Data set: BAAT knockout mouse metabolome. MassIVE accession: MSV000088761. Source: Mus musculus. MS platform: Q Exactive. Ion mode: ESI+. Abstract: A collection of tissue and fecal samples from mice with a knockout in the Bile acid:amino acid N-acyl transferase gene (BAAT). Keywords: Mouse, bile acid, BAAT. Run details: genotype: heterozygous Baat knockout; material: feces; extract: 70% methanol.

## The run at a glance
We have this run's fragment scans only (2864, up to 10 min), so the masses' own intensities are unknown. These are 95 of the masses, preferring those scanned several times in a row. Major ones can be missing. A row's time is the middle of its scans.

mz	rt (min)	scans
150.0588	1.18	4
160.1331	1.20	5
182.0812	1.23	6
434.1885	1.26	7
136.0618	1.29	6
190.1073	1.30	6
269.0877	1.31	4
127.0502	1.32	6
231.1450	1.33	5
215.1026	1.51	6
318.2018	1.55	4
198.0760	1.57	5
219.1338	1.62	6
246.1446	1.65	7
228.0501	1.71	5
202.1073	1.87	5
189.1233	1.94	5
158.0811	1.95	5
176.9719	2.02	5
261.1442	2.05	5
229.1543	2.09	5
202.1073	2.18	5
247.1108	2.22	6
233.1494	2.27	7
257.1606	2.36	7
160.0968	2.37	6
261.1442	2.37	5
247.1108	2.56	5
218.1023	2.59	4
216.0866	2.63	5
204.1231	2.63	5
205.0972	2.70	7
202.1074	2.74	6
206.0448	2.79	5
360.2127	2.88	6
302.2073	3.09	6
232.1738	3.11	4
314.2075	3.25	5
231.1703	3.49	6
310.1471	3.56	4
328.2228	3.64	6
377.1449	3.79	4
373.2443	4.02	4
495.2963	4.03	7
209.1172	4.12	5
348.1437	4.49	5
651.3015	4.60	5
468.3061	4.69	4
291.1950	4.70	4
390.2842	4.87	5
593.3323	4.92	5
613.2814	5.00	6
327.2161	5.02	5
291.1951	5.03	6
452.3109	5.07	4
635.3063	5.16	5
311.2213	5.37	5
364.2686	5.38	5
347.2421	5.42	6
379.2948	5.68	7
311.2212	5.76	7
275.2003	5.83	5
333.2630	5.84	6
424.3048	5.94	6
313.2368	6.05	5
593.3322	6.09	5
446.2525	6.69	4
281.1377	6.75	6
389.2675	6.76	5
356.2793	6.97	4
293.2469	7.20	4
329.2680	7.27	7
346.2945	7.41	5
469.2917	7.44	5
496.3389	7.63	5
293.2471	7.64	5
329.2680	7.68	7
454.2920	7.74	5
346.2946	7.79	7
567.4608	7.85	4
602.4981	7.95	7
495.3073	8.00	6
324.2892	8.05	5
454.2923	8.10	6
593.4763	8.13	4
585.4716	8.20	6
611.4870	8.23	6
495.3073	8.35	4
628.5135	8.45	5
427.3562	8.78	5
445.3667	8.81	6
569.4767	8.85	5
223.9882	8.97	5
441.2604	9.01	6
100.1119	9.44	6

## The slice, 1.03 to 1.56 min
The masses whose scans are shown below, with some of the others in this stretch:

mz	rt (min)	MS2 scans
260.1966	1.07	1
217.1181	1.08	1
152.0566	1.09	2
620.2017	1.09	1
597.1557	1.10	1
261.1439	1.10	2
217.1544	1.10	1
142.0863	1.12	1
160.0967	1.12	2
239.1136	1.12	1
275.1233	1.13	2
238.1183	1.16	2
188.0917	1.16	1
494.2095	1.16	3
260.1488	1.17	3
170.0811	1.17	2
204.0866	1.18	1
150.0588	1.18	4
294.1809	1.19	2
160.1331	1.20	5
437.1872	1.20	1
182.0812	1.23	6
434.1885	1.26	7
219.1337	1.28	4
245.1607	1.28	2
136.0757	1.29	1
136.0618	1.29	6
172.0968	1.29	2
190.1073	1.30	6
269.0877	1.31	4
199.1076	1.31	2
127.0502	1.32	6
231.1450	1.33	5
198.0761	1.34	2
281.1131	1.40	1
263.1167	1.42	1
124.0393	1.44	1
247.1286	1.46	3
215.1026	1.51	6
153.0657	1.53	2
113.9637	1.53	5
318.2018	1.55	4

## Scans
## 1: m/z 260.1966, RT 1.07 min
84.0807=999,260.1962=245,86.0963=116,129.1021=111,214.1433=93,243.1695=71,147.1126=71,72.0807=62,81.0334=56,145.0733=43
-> [M+H]+ of C12H25N3O3; a weak lead is H-Lys-Leu-OH, CC(C)CC(NC(=O)C(N)CCCCN)C(=O)O or something close to it. Likely class: Carboxylic acids and derivatives.
Peak assignments: m/z 72.0807 C4H10N+ | m/z 81.0334 C5H5O+ | m/z 84.0807 C5H10N+ | m/z 86.0963 C5H12N+ | m/z 129.1021 C6H13N2O+ | m/z 147.1126 C6H15N2O2+ | m/z 214.1433 C11H20NO3+ (CH6N2 lost) | m/z 243.1695 C12H23N2O3+ (NH3 lost) | m/z 260.1962 precursor

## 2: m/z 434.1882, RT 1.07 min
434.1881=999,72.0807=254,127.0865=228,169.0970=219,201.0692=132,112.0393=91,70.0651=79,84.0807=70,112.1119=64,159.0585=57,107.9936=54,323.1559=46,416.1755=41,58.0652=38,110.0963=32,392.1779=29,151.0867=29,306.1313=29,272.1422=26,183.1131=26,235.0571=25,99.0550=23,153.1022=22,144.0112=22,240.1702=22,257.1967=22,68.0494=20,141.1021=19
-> Ion C17H32N5O4S2+, likely [M+H]+ of C17H31N5O4S2; structure open. Likely class: Carboxylic acids and derivatives.
Peak assignments: m/z 58.0652 C3H8N+ | m/z 68.0494 C4H6N+ | m/z 70.0651 C4H8N+ | m/z 72.0807 C4H10N+ | m/z 84.0807 C5H10N+ | m/z 99.0550 C4H7N2O+ | m/z 107.9936 C2H6NS2+ | m/z 110.0963 C7H12N+ | m/z 112.0393 C5H6NO2+ | m/z 112.1119 C7H14N+ | m/z 127.0865 C6H11N2O+ | m/z 141.1021 C7H13N2O+ | m/z 144.0112 C5H6NO2S+ | m/z 151.0867 C8H11N2O+ | m/z 153.1022 C8H13N2O+ | m/z 159.0585 C6H11N2OS+ | m/z 169.0970 C8H13N2O2+ | m/z 183.1131 C9H15N2O2+ | m/z 240.1702 C12H22N3O2+ | m/z 257.1967 C12H25N4O2+ | m/z 272.1422 C12H22N3O2S+ | m/z 323.1559 C12H27N4O2S2+ | m/z 392.1779 C15H30N5O3S2+ (C2H2O lost) | m/z 434.1881 precursor

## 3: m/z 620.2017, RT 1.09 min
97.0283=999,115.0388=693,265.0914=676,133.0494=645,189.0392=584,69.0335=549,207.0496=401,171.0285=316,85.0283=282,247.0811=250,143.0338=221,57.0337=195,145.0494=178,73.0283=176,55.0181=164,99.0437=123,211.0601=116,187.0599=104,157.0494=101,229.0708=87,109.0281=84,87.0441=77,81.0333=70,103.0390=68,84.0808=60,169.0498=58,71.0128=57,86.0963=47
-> Ion C22H38NO19+, likely [M+NH4]+ of C22H34O19; structure open. Likely class: Organooxygen compounds.
Peak assignments: m/z 55.0181 C3H3O+ | m/z 57.0337 C3H5O+ | m/z 69.0335 C4H5O+ | m/z 71.0128 C3H3O2+ | m/z 73.0283 C3H5O2+ | m/z 81.0333 C5H5O+ | m/z 85.0283 C4H5O2+ | m/z 87.0441 C4H7O2+ | m/z 97.0283 C5H5O2+ | m/z 99.0437 C5H7O2+ | m/z 103.0390 C4H7O3+ | m/z 109.0281 C6H5O2+ | m/z 115.0388 C5H7O3+ | m/z 133.0494 C5H9O4+ | m/z 143.0338 C6H7O4+ | m/z 145.0494 C6H9O4+ | m/z 157.0494 C7H9O4+ | m/z 169.0498 C8H9O4+ | m/z 171.0285 C7H7O5+ | m/z 187.0599 C8H11O5+ | m/z 189.0392 C7H9O6+ | m/z 207.0496 C7H11O7+ | m/z 211.0601 C10H11O5+ | m/z 229.0708 C10H13O6+ | m/z 247.0811 C10H15O7+ | m/z 265.0914 C10H17O8+
Chance of each structure for C22H34O19 [M+NH4]+: Ribocitrin, O=C(O)CCC(CC(=O)O)(OC1OC(CO)C(OC2OC(CO)C(O)C2OC2OC(CO)C(O)C2O)C1O)C(=O)O 0.43 | O=C(O)CCC(CC(=O)O)(OC1OC(CO)C(OC2OC(CO)C(O)C2O)C1OC1OC(CO)C(O)C1O)C(=O)O 0.11 | other 0.46

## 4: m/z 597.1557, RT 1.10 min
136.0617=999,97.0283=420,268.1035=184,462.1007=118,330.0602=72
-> [M+H]+ of C20H25N10O10P; a weak lead is Nc1ncnc2c1ncn2C1OC(COP(=O)(O)OC2C(CO)OC(n3cnc4c(N)ncnc43)C2O)C(O)C1O or something close to it. Likely class: Purine nucleotides.
Peak assignments: m/z 97.0283 C5H5O2+ | m/z 136.0617 C5H6N5+
Chance of each structure for C20H25N10O10P [M+H]+: Nc1ncnc2c1ncn2C1OC(COP(=O)(O)OC2C(CO)OC(n3cnc4c(N)ncnc43)C2O)C(O)C1O 0.32 | Nc1ncnc2c1ncn2C1OC(COP(=O)(O)OC2C(O)C(CO)OC2n2cnc3c(N)ncnc32)C(O)C1O 0.10 | Nc1ncnc2c1ncn2C1OC(COP(=O)(O)OCC2OC(n3cnc4c(N)ncnc43)C(O)C2O)C(O)C1O 0.04 | COC1OC(n2cnc3c(N)ncnc32)C(O)C1OP(=O)(O)OCC1OC(n2cnc3c(N)ncnc32)C(O)C1O 0.04 | other 0.50

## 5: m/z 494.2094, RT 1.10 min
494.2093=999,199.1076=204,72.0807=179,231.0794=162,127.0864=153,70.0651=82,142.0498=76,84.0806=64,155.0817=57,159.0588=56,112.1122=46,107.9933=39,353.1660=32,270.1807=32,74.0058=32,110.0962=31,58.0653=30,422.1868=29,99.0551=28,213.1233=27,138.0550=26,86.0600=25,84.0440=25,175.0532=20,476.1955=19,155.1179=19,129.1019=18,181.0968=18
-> Small ions: 155.1179 C8H15N2O+, 155.0817 C7H11N2O2+, 142.0498 C6H8NO3+, 138.0550 C7H8NO2+, 129.1019 C6H13N2O+, 127.0864 C6H11N2O+, 112.1122 C7H14N+, 110.0962 C7H12N+, 99.0551 C4H7N2O+, 86.0600 C4H8NO+, 84.0806 C5H10N+, 84.0440 C4H6NO+, 72.0807 C4H10N+, 70.0651 C4H8N+, 58.0653 C3H8N+. Formula candidates: C27H32N3O4S+ 0.43.

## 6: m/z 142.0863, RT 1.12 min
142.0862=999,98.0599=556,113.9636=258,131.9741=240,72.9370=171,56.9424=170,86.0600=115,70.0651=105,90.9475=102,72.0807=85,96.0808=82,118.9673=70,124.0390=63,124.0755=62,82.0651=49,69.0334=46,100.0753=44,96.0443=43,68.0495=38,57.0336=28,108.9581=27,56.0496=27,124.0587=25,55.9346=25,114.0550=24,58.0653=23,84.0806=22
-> Composition C7H12NO2+; not identified further.

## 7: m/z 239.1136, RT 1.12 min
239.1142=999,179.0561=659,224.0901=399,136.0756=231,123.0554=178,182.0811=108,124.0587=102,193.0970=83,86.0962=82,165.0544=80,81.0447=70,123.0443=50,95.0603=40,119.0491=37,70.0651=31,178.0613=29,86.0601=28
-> Ion C10H15N4O3+, likely [M+H]+ of C10H14N4O3; structure open.
Peak assignments: m/z 70.0651 C4H8N+ | m/z 81.0447 C4H5N2+ | m/z 86.0601 C4H8NO+ | m/z 86.0962 C5H12N+ | m/z 95.0603 C5H7N2+ | m/z 119.0491 C8H7O+ | m/z 123.0443 C7H7O2+ | m/z 123.0554 C6H7N2O+ | m/z 136.0756 C8H10NO+ | m/z 178.0613 C8H8N3O2+ (C2H7NO lost) | m/z 179.0561 C7H7N4O2+ (C3H8O lost) | m/z 182.0811 C9H12NO3+ (CH3N3 lost) | m/z 224.0901 C9H12N4O3+• | m/z 239.1142 precursor
Chance of each structure for C10H14N4O3 [M+H]+: CC1=Nc2c([nH]c(=O)[nH]c2=O)N(CCO)C1C 0.10 | other 0.90

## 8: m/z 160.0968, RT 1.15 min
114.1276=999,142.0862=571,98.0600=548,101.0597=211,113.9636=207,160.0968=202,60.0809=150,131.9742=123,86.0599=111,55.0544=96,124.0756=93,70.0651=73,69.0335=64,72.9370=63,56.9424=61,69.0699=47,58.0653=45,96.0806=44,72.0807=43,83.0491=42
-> Ion C7H14NO3+, likely [M+H]+ of C7H13NO3; structure open.
Peak assignments: m/z 55.0544 C4H7+ | m/z 58.0653 C3H8N+ | m/z 60.0809 C3H10N+ | m/z 69.0335 C4H5O+ (C3H9NO2 lost) | m/z 69.0699 C5H9+ (C2H5NO3 lost) | m/z 70.0651 C4H8N+ (C3H6O3 lost) | m/z 72.0807 C4H10N+ (C3H4O3 lost) | m/z 83.0491 C5H7O+ (C2H7NO2 lost) | m/z 86.0599 C4H8NO+ (C3H6O2 lost) | m/z 96.0806 C6H10N+ (CH2O2 + H2O lost) | m/z 98.0600 C5H8NO+ (C2H6O2 lost) | m/z 101.0597 C5H9O2+ (C2H5NO lost) | m/z 124.0756 C7H10NO+ (2 H2O lost) | m/z 142.0862 C7H12NO2+ (H2O lost) | m/z 160.0968 precursor
Chance of each structure for C7H13NO3 [M+H]+: 1-(2,3-dihydroxypropyl)pyrrolidin-2-one, O=C1CCCN1CC(O)CO (in silico) 0.12 | other 0.88

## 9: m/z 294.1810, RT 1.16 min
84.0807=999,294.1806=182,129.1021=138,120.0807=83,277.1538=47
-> [M+H]+ of C15H23N3O3; a weak lead is Lysylphenylalanine, NCCCCC(N)C(=O)NC(Cc1ccccc1)C(=O)O or something close to it. Likely class: Carboxylic acids and derivatives.
Peak assignments: m/z 84.0807 C5H10N+ | m/z 120.0807 C8H10N+ | m/z 129.1021 C6H13N2O+ | m/z 277.1538 C15H21N2O3+ (NH3 lost) | m/z 294.1806 precursor

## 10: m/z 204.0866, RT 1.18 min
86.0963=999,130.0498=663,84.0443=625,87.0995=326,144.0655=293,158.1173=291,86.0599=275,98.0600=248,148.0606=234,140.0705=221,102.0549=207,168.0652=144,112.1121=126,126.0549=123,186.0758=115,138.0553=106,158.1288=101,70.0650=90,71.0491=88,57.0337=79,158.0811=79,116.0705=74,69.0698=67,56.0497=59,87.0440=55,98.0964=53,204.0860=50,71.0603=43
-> [M+H]+ of C8H13NO5; a weak lead is 2-(propanoylamino)pentanedioic acid, CCC(=O)NC(CCC(=O)O)C(=O)O or something close to it. Likely class: Carboxylic acids and derivatives.
Peak assignments: m/z 56.0497 C3H6N+ | m/z 57.0337 C3H5O+ | m/z 69.0698 C5H9+ | m/z 70.0650 C4H8N+ | m/z 71.0491 C4H7O+ | m/z 84.0443 C4H6NO+ | m/z 86.0599 C4H8NO+ | m/z 86.0963 C5H12N+ | m/z 87.0440 C4H7O2+ | m/z 98.0600 C5H8NO+ | m/z 98.0964 C6H12N+ | m/z 102.0549 C4H8NO2+ | m/z 116.0705 C5H10NO2+ (C3H4O3 lost) | m/z 126.0549 C6H8NO2+ (C2H6O3 lost) | m/z 130.0498 C5H8NO3+ (C3H6O2 lost) | m/z 138.0553 C7H8NO2+ | m/z 140.0705 C7H10NO2+ (CH2O2 + H2O lost) | m/z 144.0655 C6H10NO3+ (C2H4O2 lost) | m/z 148.0606 C5H10NO4+ (C3H4O lost) | m/z 158.0811 C7H12NO3+ (CH2O2 lost) | m/z 168.0652 C8H10NO3+ (2 H2O lost) | m/z 186.0758 C8H12NO4+ (H2O lost) | m/z 204.0860 precursor
Chance of each structure for C8H13NO5 [M+H]+: 2-(propanoylamino)pentanedioic acid, CCC(=O)NC(CCC(=O)O)C(=O)O 0.41 | other 0.59

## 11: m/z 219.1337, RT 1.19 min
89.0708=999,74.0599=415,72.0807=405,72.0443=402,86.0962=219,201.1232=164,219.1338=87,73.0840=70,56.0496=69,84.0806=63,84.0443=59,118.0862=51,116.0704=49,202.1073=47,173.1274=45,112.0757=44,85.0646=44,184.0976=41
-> Tentatively Pantothenamide, CC(C)(CO)C(O)C(=O)NCCC(N)=O (C9H18N2O4, [M+H]+). Likely class: Carboxylic acids and derivatives.
Peak assignments: m/z 56.0496 C3H6N+ | m/z 72.0443 C3H6NO+ | m/z 72.0807 C4H10N+ | m/z 74.0599 C3H8NO+ | m/z 84.0443 C4H6NO+ | m/z 84.0806 C5H10N+ | m/z 85.0646 C5H9O+ | m/z 86.0962 C5H12N+ | m/z 89.0708 C3H9N2O+ | m/z 112.0757 C6H10NO+ | m/z 116.0704 C5H10NO2+ | m/z 118.0862 C5H12NO2+ | m/z 173.1274 C8H17N2O2+ (CH2O2 lost) | m/z 184.0976 C9H14NO3+ (H2O + NH3 lost) | m/z 201.1232 C9H17N2O3+ (H2O lost) | m/z 202.1073 C9H16NO4+ (NH3 lost) | m/z 219.1338 precursor
Chance of each structure for C9H18N2O4 [M+H]+: Pantothenamide, CC(C)(CO)C(O)C(=O)NCCC(N)=O 0.63 | other 0.37

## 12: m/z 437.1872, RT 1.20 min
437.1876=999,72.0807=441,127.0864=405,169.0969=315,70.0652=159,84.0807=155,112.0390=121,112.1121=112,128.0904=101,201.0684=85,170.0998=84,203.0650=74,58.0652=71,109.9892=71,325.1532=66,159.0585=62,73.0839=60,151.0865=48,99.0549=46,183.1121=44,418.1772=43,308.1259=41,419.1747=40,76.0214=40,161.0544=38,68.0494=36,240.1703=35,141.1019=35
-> Small ions: 169.0969 C8H13N2O2+, 151.0865 C8H11N2O+, 141.1019 C7H13N2O+, 127.0864 C6H11N2O+, 112.1121 C7H14N+, 112.0390 C5H6NO2+, 99.0549 C4H7N2O+, 84.0807 C5H10N+, 72.0807 C4H10N+, 70.0652 C4H8N+, 68.0494 C4H6N+, 58.0652 C3H8N+. Formula candidates: C18H34N2O6PS+ 0.20.

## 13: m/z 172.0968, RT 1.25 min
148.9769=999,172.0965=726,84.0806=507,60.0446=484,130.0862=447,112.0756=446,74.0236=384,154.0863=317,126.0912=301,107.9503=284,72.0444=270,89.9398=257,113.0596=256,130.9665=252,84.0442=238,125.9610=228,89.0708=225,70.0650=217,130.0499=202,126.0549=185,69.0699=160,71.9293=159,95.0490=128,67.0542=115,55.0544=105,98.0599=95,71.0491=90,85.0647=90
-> Composition C8H14NO3+; not identified further.
Peak assignments: m/z 55.0544 C4H7+ | m/z 60.0446 C2H6NO+ | m/z 67.0542 C5H7+ | m/z 69.0699 C5H9+ | m/z 70.0650 C4H8N+ | m/z 71.0491 C4H7O+ | m/z 72.0444 C3H6NO+ | m/z 74.0236 C2H4NO2+ (C6H10O lost) | m/z 84.0442 C4H6NO+ (C4H8O2 lost) | m/z 84.0806 C5H10N+ (C3H4O3 lost) | m/z 85.0647 C5H9O+ (C3H5NO2 lost) | m/z 95.0490 C6H7O+ (C2H7NO2 lost) | m/z 98.0599 C5H8NO+ (C3H6O2 lost) | m/z 112.0756 C6H10NO+ (C2H4O2 lost) | m/z 113.0596 C6H9O2+ (C2H5NO lost) | m/z 126.0549 C6H8NO2+ (C2H6O lost) | m/z 126.0912 C7H12NO+ (CH2O2 lost) | m/z 130.0499 C5H8NO3+ (C3H6 lost) | m/z 130.0862 C6H12NO2+ (C2H2O lost) | m/z 154.0863 C8H12NO2+ (H2O lost) | m/z 172.0965 precursor

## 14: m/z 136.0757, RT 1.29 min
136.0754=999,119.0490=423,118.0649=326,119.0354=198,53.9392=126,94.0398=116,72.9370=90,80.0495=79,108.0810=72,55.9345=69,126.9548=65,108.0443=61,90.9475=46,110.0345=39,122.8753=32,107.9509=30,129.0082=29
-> Composition C8H10NO+; not identified further. A better scan would help confirm this.
Peak assignments: m/z 80.0495 C5H6N+ (C3H4O lost) | m/z 108.0443 C6H6NO+ (C2H4 lost) | m/z 108.0810 C7H10N+ (CO lost) | m/z 118.0649 C8H8N+ (H2O lost) | m/z 119.0490 C8H7O+ (NH3 lost) | m/z 136.0754 precursor

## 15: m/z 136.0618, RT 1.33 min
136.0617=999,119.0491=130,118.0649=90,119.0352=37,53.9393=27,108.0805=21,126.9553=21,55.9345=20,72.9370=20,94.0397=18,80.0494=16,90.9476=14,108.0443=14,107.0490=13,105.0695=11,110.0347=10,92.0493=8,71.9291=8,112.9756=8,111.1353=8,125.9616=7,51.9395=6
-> Composition C5H6N5+; not identified further.

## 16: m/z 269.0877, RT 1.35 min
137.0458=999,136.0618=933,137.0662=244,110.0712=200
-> Likely Inosine, O=c1nc[nH]c2c1ncn2C1OC(CO)C(O)C1O (C10H12N4O5, [M+H]+). Likely class: Purine nucleosides.
Peak assignments: m/z 110.0712 C5H8N3+ | m/z 137.0458 C5H5N4O+ (piece *n1cnc2c(=O)nc[nH]c21)
Chance of each structure for C10H12N4O5 [M+H]+: Inosine, O=c1nc[nH]c2c1ncn2C1OC(CO)C(O)C1O 0.81 | Allopurinol riboside, OCC1OC(n2ncc3c(O)ncnc32)C(O)C1O 0.07 | other 0.12

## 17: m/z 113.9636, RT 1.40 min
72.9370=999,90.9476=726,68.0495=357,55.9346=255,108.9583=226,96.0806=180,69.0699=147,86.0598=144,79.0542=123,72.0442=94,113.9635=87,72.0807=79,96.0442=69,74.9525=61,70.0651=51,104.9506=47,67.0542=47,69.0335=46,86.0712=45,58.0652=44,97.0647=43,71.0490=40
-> Reads as iron adduct ion (FeC2H4NO+).

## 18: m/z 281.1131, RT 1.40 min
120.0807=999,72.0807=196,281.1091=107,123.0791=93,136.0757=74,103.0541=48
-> Likely H-phe-asp-oh, NC(Cc1ccccc1)C(=O)NC(CC(=O)O)C(=O)O or a close isomer (C13H16N2O5, [M+H]+). Likely class: Carboxylic acids and derivatives.
Peak assignments: m/z 72.0807 C4H10N+ | m/z 103.0541 C8H7+ | m/z 120.0807 C8H10N+ | m/z 136.0757 C8H10NO+

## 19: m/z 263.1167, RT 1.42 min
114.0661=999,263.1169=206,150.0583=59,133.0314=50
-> [M+H]+ of C9H18N4O3S; a weak lead is CSCCC(NC(=O)CN(C)C(=N)N)C(=O)O or something close to it. Likely class: Carboxylic acids and derivatives.
Peak assignments: m/z 114.0661 C4H8N3O+ | m/z 133.0314 C5H9O2S+ | m/z 150.0583 C5H12NO2S+ | m/z 263.1169 precursor

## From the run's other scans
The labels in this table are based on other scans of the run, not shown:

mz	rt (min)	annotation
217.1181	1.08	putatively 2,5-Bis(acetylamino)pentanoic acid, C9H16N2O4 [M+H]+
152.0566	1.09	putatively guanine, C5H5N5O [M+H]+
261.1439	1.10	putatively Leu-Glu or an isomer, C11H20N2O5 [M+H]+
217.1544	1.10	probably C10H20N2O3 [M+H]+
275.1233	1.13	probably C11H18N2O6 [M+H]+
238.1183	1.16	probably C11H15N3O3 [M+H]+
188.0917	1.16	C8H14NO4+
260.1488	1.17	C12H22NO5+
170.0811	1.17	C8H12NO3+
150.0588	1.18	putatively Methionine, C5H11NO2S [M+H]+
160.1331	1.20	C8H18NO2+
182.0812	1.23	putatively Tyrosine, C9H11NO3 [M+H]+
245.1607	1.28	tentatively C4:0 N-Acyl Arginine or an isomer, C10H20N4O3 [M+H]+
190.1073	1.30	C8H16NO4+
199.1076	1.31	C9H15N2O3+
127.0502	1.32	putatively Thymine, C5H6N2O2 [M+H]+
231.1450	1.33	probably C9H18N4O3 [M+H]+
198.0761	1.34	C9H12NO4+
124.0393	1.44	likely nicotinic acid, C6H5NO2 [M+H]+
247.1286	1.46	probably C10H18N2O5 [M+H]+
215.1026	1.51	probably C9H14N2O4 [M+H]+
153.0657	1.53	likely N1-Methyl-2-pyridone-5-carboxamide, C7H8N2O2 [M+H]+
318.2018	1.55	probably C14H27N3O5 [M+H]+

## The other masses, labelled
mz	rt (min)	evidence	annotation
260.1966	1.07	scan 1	tentatively H-Lys-Leu-OH or an isomer, C12H25N3O3 [M+H]+
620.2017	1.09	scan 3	probably C22H34O19 [M+NH4]+
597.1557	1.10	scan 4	tentatively Nc1ncnc2c1ncn2C1OC(COP(=O)(O)OC2C(CO)OC(n3cnc4c(N)ncnc43)C2O)C(O)C1O or an isomer, C20H25N10O10P [M+H]+
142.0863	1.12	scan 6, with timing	probably [M+H-H2O]+ of the molecule that gives 160.0967 (C7H13NO3)
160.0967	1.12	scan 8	probably C7H13NO3 [M+H]+
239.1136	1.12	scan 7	probably C10H14N4O3 [M+H]+
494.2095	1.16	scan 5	unknown
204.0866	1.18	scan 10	tentatively 2-(propanoylamino)pentanedioic acid or an isomer, C8H13NO5 [M+H]+
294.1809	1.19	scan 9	tentatively Lysylphenylalanine or an isomer, C15H23N3O3 [M+H]+
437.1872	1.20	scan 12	unknown
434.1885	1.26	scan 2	probably C17H31N5O4S2 [M+H]+
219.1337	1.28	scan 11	tentatively Pantothenamide, C9H18N2O4 [M+H]+
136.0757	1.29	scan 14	probably C8H10NO+
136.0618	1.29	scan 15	probably C5H6N5+
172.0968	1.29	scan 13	C8H14NO3+
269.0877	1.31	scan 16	likely Inosine, C10H12N4O5 [M+H]+
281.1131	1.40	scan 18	likely H-phe-asp-oh or an isomer, C13H16N2O5 [M+H]+
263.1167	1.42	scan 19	tentatively CSCCC(NC(=O)CN(C)C(=N)N)C(=O)O or an isomer, C9H18N4O3S [M+H]+
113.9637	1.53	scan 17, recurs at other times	probably an iron adduct ion (perhaps background, or a peak's tail)

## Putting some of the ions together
- At 1.12 min, 2 masses probably come from one molecule, C7H13NO3: 160.0967 [M+H]+ and 142.0863 [M+H-H2O]+.